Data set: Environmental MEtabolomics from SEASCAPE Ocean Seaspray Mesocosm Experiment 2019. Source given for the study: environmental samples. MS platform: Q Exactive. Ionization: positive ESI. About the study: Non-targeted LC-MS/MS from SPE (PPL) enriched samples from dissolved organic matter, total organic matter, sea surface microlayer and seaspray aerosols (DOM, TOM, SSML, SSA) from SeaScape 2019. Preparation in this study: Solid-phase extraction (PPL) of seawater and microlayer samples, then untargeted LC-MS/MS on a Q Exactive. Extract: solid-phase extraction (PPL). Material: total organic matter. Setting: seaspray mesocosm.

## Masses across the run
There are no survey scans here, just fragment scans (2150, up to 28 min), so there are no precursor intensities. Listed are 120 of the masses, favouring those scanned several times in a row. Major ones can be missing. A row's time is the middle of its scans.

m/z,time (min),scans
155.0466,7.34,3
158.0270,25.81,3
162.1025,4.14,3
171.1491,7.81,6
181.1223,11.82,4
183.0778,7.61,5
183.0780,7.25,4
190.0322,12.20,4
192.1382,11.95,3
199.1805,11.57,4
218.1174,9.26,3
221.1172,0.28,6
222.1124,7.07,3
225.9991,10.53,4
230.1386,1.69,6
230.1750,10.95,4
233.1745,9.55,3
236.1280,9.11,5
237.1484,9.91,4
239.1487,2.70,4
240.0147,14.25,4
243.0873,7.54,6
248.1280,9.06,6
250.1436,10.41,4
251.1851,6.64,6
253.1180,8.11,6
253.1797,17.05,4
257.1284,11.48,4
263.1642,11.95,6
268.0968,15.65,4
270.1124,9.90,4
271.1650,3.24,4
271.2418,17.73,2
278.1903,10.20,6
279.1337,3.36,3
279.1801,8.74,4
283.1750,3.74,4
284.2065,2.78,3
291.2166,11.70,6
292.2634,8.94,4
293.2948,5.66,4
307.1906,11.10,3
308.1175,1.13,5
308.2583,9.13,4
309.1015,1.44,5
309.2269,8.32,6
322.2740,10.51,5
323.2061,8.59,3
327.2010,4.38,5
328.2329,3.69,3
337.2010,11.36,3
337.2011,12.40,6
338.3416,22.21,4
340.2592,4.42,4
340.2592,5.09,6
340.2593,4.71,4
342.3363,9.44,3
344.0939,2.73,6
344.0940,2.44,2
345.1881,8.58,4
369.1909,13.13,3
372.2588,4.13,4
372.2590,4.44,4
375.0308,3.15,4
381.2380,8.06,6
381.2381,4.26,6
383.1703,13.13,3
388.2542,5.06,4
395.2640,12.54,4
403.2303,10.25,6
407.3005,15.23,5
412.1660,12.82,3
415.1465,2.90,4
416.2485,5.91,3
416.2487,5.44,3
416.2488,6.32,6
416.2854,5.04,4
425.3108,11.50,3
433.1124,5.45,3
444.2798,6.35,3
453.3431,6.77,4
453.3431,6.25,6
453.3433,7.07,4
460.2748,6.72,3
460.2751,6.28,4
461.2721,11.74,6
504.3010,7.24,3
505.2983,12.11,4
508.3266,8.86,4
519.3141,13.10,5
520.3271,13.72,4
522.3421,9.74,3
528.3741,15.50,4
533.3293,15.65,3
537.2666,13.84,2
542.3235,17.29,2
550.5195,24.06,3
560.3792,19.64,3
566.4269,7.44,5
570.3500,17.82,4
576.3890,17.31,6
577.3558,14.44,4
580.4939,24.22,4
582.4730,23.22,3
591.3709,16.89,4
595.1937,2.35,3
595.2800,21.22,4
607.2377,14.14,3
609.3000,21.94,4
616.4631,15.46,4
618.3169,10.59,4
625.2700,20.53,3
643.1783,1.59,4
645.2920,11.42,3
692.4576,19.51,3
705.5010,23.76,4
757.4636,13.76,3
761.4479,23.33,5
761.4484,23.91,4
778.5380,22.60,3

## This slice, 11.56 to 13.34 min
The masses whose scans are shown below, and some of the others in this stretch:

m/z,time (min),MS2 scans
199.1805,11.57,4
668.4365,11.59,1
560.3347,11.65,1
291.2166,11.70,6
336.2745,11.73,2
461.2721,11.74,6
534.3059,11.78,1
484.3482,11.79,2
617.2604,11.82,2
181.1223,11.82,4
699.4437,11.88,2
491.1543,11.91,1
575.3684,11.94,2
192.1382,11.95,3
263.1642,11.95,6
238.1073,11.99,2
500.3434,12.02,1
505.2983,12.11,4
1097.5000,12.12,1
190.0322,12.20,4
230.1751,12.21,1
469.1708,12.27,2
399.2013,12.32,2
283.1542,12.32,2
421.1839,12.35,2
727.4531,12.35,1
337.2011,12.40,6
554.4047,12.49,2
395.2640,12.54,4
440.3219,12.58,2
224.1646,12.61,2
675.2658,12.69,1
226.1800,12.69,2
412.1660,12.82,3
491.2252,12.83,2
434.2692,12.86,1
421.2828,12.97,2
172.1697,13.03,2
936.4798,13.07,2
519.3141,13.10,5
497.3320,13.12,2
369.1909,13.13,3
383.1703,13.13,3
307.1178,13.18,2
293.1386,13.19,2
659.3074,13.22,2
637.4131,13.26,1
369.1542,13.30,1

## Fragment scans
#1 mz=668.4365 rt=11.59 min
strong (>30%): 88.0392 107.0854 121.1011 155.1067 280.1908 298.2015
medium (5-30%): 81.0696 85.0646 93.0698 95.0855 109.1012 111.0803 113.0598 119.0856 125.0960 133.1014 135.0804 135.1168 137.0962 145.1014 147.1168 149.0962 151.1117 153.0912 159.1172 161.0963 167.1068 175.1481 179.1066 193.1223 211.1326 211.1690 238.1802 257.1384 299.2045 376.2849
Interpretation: Tentative composition C36H62NO10+.
Peaks:
376.2849: C23H38NO3+
298.2015: C16H28NO4+
280.1908: C16H26NO3+
257.1384: C13H21O5+
238.1802: C14H24NO2+
211.1690: C13H23O2+
211.1326: C12H19O3+
193.1223: C12H17O2+
179.1066: C11H15O2+
175.1481: C13H19+
167.1068: C10H15O2+
161.0963: C11H13O+
159.1172: C12H15+
155.1067: C9H15O2+
153.0912: C9H13O2+
151.1117: C10H15O+
149.0962: C10H13O+
147.1168: C11H15+
145.1014: C11H13+
137.0962: C9H13O+
135.1168: C10H15+
135.0804: C9H11O+
133.1014: C10H13+
125.0960: C8H13O+
121.1011: C9H13+
119.0856: C9H11+
113.0598: C6H9O2+
111.0803: C7H11O+
109.1012: C8H13+
107.0854: C8H11+
95.0855: C7H11+
93.0698: C7H9+
88.0392: C3H6NO2+
85.0646: C5H9O+
81.0696: C6H9+

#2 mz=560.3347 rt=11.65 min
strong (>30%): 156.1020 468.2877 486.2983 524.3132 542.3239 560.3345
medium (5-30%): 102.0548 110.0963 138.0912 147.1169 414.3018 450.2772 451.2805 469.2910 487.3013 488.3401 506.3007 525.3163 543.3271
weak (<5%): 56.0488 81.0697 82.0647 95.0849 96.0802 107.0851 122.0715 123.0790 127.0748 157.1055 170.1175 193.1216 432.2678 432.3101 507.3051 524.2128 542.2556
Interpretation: Tentative composition C28H51NO8P+. The call may need more than this one scan.
Peaks:
560.3345: C28H51NO8P+ (precursor)
542.3239: C28H49NO7P+ loss of H2O
524.3132: C28H47NO6P+ loss of 2 H2O
486.2983: C25H45NO6P+ loss of C3H6O2
468.2877: C25H43NO5P+ loss of C3H8O3
450.2772: C25H41NO4P+
432.3101: C26H42NO4+
170.1175: C9H16NO2+
156.1020: C8H14NO2+
147.1169: C11H15+
138.0912: C8H12NO+
110.0963: C7H12N+
102.0548: C4H8NO2+
81.0697: C6H9+

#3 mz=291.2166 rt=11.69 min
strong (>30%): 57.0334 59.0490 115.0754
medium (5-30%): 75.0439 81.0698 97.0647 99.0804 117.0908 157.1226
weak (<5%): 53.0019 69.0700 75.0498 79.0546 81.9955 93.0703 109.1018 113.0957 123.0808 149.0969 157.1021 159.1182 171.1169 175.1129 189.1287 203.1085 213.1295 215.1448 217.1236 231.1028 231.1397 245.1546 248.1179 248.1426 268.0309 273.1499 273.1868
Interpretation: Tentatively C=CCOCC(C)OCC(C)OCC(C)OCC(C)O or a related isomer (C15H30O5, [M+H]+).
Peaks:
157.1226: C9H17O2+ loss of C6H14O3
117.0908: C6H13O2+ loss of C9H18O3
115.0754: C6H11O2+ loss of C9H20O3
99.0804: C6H11O+ loss of C9H20O4
97.0647: C6H9O+
81.0698: C6H9+
75.0439: C3H7O2+
69.0700: C5H9+
59.0490: C3H7O+
57.0334: C3H5O+
Ranked candidates for C15H30O5 [M+H]+:
C=CCOCC(C)OCC(C)OCC(C)OCC(C)O, p=0.40
2-[2-[2-(2-prop-2-enoxypropoxy)propoxy]propoxy]propan-1-ol, C=CCOC(C)COC(C)COC(C)COC(C)CO, p=0.18
not listed, p=0.42

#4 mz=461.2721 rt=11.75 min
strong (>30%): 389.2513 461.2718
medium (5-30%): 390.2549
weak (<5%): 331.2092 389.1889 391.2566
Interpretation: Ion C21H42NaO9+, likely [M+Na]+ of C21H42O9; structure open.
Peaks:
461.2718: C21H42NaO9+ (precursor)
389.2513: C18H38NaO7+ loss of C3H4O2
Ranked candidates for C21H42O9 [M+Na]+:
CC(O)COC(C)COC(C)COC(C)COC(C)COC(C)COCCC(=O)O, p=0.24
CC(O)COC(C)COC(C)COC(C)COC(C)COC(C)COC(C)C(=O)O (in silico), p=0.11
not listed, p=0.65

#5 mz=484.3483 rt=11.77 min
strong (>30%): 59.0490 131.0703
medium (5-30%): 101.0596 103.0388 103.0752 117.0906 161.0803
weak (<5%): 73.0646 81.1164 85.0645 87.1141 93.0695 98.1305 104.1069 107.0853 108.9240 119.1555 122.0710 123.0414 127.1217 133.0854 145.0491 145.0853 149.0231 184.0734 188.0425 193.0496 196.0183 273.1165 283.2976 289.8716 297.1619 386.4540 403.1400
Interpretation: Ion C23H50NO9+, likely [M+NH4]+ of C23H46O9; structure open.
Peaks:
161.0803: C7H13O4+
131.0703: C6H11O3+
117.0906: C6H13O2+
103.0752: C5H11O2+
103.0388: C4H7O3+
101.0596: C5H9O2+
59.0490: C3H7O+

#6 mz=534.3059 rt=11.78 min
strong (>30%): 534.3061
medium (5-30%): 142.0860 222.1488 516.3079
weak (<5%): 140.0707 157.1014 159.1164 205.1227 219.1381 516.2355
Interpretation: Low-mass fragments fit 159.1164 C12H15+, 157.1014 C12H13+, 142.0860 C7H12NO2+, 140.0707 C7H10NO2+.

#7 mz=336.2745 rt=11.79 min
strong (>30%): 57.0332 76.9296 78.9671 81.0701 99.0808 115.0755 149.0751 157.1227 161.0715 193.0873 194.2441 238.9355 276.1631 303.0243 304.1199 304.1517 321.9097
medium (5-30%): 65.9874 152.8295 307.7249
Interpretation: Composition C17H38NO5+; not identified further. This scan alone may not settle the call.

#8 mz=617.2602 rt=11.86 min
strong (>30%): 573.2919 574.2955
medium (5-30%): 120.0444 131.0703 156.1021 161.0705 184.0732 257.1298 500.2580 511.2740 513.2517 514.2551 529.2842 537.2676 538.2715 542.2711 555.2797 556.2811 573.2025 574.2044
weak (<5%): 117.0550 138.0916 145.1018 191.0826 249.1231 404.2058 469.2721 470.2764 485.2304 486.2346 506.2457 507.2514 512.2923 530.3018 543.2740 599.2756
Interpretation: Composition C33H37N4O8+; not identified further. This scan alone may not settle the call. Some main peaks are unassigned, so the spectrum may be mixed.

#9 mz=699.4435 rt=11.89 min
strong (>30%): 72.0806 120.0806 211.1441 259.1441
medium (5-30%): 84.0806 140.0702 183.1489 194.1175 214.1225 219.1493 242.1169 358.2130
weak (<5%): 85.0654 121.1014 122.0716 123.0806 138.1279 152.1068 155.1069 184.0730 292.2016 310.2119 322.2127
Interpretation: Candidate ion formulas, none certain: C36H63N2O11+, score 0.16. Low-mass fragments fit 140.0702 C7H10NO2+, 120.0806 C8H10N+, 84.0806 C5H10N+, 72.0806 C4H10N+.

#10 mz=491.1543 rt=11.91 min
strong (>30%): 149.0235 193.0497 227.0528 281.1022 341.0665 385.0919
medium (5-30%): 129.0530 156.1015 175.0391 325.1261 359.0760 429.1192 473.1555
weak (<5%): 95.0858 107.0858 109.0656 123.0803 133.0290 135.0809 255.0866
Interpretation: Tentatively O=C(OCCO)c1ccc(C(=O)OCCOC(=O)c2ccc(C(=O)OCCOCCO)cc2)cc1 or a related isomer (C24H26O11, [M+H]+). Class: Carboxylic acids and derivatives. This scan alone may not settle the call.
Peaks:
429.1192: C22H21O9+ loss of C2H6O2
385.0919: C20H17O8+ loss of C4H10O3
359.0760: C18H15O8+ loss of C6H12O3
341.0665: C18H13O7+ loss of C6H14O4
281.1022: C14H17O6+
255.0866: C12H15O6+
193.0497: C10H9O4+
175.0391: C10H7O3+
149.0235: C8H5O3+
123.0803: C8H11O+
Ranked candidates for C24H26O11 [M+H]+:
O=C(OCCO)c1ccc(C(=O)OCCOC(=O)c2ccc(C(=O)OCCOCCO)cc2)cc1, p=0.22
not listed, p=0.78

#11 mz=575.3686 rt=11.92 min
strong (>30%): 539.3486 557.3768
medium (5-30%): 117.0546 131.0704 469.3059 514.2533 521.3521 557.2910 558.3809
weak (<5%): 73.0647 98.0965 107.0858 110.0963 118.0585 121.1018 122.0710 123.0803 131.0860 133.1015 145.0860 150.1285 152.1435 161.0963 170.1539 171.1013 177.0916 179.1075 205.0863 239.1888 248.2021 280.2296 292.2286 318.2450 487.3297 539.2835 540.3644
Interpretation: Tentative composition C32H51N2O7+. This scan alone may not settle the call.

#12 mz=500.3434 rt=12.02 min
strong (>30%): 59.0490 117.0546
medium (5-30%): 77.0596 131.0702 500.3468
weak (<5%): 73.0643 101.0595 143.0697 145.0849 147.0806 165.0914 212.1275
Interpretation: Ion C23H50NO10+, likely [M+NH4]+ of C23H46O10; structure open. Another ion of the same compound would help confirm this.
Peaks:
500.3468: C23H50NO10+ (precursor)
131.0702: C6H11O3+
117.0546: C5H9O3+
77.0596: C3H9O2+
73.0643: C4H9O+
59.0490: C3H7O+

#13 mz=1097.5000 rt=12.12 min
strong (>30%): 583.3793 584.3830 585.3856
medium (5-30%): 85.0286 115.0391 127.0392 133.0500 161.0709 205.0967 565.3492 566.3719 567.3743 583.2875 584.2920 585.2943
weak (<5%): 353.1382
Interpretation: Low-mass fragments fit 133.0500 C5H9O4+, 127.0392 C6H7O3+, 115.0391 C5H7O3+, 85.0286 C4H5O2+.

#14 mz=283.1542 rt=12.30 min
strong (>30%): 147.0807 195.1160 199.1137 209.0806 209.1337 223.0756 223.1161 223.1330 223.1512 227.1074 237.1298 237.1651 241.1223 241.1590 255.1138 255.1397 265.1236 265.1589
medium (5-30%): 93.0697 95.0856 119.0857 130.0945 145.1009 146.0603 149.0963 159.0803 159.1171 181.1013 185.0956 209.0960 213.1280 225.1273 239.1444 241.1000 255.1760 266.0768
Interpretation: Reads as calcium adduct ion (CaC10H26N3O2Na+).

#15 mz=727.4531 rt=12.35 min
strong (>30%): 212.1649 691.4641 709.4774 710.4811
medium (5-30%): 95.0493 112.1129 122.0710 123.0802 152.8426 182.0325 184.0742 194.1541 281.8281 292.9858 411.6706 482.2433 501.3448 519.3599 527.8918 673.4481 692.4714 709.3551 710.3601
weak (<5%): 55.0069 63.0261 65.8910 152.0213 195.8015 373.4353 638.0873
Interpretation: Tentative composition C41H63N2O9+. This scan alone may not settle the call.

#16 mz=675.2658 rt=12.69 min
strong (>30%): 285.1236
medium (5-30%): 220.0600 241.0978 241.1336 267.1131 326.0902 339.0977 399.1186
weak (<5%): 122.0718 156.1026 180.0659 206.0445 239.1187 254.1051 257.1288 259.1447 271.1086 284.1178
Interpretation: Ion C35H39N4O10+, likely [M+H]+ of C35H38N4O10; structure open.
Peaks:
399.1186: C20H19N2O7+
339.0977: C18H15N2O5+
285.1236: C16H17N2O3+
267.1131: C16H15N2O2+
241.1336: C15H17N2O+
241.0978: C14H13N2O2+
220.0600: C11H10NO4+
206.0445: C10H8NO4+

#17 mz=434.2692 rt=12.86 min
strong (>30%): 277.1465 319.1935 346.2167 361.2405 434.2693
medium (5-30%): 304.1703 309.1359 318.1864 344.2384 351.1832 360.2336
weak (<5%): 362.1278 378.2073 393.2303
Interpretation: Tentative composition C28H36NO3+.
Peaks:
434.2693: C28H36NO3+ (precursor)
361.2405: C25H31NO+•
351.1832: C22H25NO3+•
346.2167: C24H28NO+ loss of C4H8O2
319.1935: C22H25NO+•
309.1359: C19H19NO3+•
304.1703: C21H22NO+ loss of C7H14O2
277.1465: C19H19NO+•

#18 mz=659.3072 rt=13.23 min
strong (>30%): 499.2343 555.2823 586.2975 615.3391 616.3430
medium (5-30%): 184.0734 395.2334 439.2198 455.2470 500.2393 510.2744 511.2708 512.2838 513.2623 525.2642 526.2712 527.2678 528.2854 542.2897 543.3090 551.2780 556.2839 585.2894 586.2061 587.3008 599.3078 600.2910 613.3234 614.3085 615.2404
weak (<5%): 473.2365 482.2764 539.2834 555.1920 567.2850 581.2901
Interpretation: Tentative composition C36H43N4O8+. This scan alone may not settle the call.

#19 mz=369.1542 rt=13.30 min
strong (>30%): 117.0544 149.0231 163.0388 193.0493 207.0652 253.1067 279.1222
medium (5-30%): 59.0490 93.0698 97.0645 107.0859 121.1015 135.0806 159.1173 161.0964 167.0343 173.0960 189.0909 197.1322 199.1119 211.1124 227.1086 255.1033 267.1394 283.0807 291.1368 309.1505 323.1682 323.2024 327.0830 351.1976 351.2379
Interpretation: Ion C18H25O8+, likely [M+H]+ of C18H24O8; structure open.
Peaks:
283.0807: C13H15O7+ loss of C5H10O
279.1222: C15H19O5+ loss of C3H6O3
253.1067: C13H17O5+ loss of C5H8O3
211.1124: C15H15O+
207.0652: C11H11O4+ loss of C7H14O4
199.1119: C14H15O+ loss of C4H10O7
197.1322: C15H17+ loss of C3H8O8
193.0493: C10H9O4+ loss of C8H16O4
189.0909: C12H13O2+ loss of C6H12O6
173.0960: C12H13O+ loss of C6H12O7
167.0343: C8H7O4+
163.0388: C9H7O3+
161.0964: C11H13O+
159.1173: C12H15+
149.0231: C8H5O3+
135.0806: C9H11O+
121.1015: C9H13+
117.0544: C5H9O3+
107.0859: C8H11+
97.0645: C6H9O+
93.0698: C7H9+
59.0490: C3H7O+

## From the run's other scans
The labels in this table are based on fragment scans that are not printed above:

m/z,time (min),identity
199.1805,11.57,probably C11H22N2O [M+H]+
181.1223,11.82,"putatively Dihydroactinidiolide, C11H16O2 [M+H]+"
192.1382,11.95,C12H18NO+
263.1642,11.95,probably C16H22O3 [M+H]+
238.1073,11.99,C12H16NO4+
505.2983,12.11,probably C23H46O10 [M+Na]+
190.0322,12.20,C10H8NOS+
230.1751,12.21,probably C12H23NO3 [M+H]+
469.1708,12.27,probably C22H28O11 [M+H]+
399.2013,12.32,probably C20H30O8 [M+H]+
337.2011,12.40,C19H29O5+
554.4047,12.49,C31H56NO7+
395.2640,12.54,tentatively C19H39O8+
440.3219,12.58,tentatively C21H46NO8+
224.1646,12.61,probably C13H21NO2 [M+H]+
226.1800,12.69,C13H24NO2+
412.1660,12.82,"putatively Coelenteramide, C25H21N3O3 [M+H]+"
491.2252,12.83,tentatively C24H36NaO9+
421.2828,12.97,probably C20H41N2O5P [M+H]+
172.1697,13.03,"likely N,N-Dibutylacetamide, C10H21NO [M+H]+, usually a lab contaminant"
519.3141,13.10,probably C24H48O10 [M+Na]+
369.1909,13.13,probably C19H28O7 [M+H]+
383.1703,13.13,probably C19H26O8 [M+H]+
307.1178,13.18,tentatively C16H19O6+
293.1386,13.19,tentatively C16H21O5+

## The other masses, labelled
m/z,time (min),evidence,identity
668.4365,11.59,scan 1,tentatively C36H62NO10+
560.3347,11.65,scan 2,tentatively C28H51NO8P+
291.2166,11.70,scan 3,"tentatively C=CCOCC(C)OCC(C)OCC(C)OCC(C)O or an isomer, C15H30O5 [M+H]+, usually a lab contaminant"
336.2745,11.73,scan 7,probably C17H38NO5+
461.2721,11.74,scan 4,probably C21H42O9 [M+Na]+
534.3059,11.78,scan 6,not assigned
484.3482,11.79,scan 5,probably C23H46O9 [M+NH4]+
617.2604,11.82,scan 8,probably C33H37N4O8+ (the spectrum may be mixed)
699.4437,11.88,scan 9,not assigned
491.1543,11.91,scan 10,"tentatively O=C(OCCO)c1ccc(C(=O)OCCOC(=O)c2ccc(C(=O)OCCOCCO)cc2)cc1 or an isomer, C24H26O11 [M+H]+, usually a lab contaminant"
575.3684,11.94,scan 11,tentatively C32H51N2O7+
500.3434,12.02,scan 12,probably C23H46O10 [M+NH4]+
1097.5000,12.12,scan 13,not assigned
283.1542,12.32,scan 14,probably a calcium adduct ion
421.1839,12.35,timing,probably [M+Na]+ of the molecule that gives 399.2013 (C20H30O8)
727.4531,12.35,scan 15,tentatively C41H63N2O9+
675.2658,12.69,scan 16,probably C35H38N4O10 [M+H]+
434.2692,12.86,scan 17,tentatively C28H36NO3+
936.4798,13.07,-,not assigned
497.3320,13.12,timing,probably [M+H]+ of the molecule that gives 519.3141 (C24H48O10)
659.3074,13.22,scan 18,tentatively C36H43N4O8+
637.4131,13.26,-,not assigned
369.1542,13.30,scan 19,probably C18H24O8 [M+H]+

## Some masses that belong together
- At 12.32 min, 2 masses probably come from one molecule, C20H30O8: 399.2013 [M+H]+ and 421.1839 [M+Na]+.
- At 13.10 min, 2 masses probably come from one molecule, C24H48O10: 519.3141 [M+Na]+ and 497.3320 [M+H]+.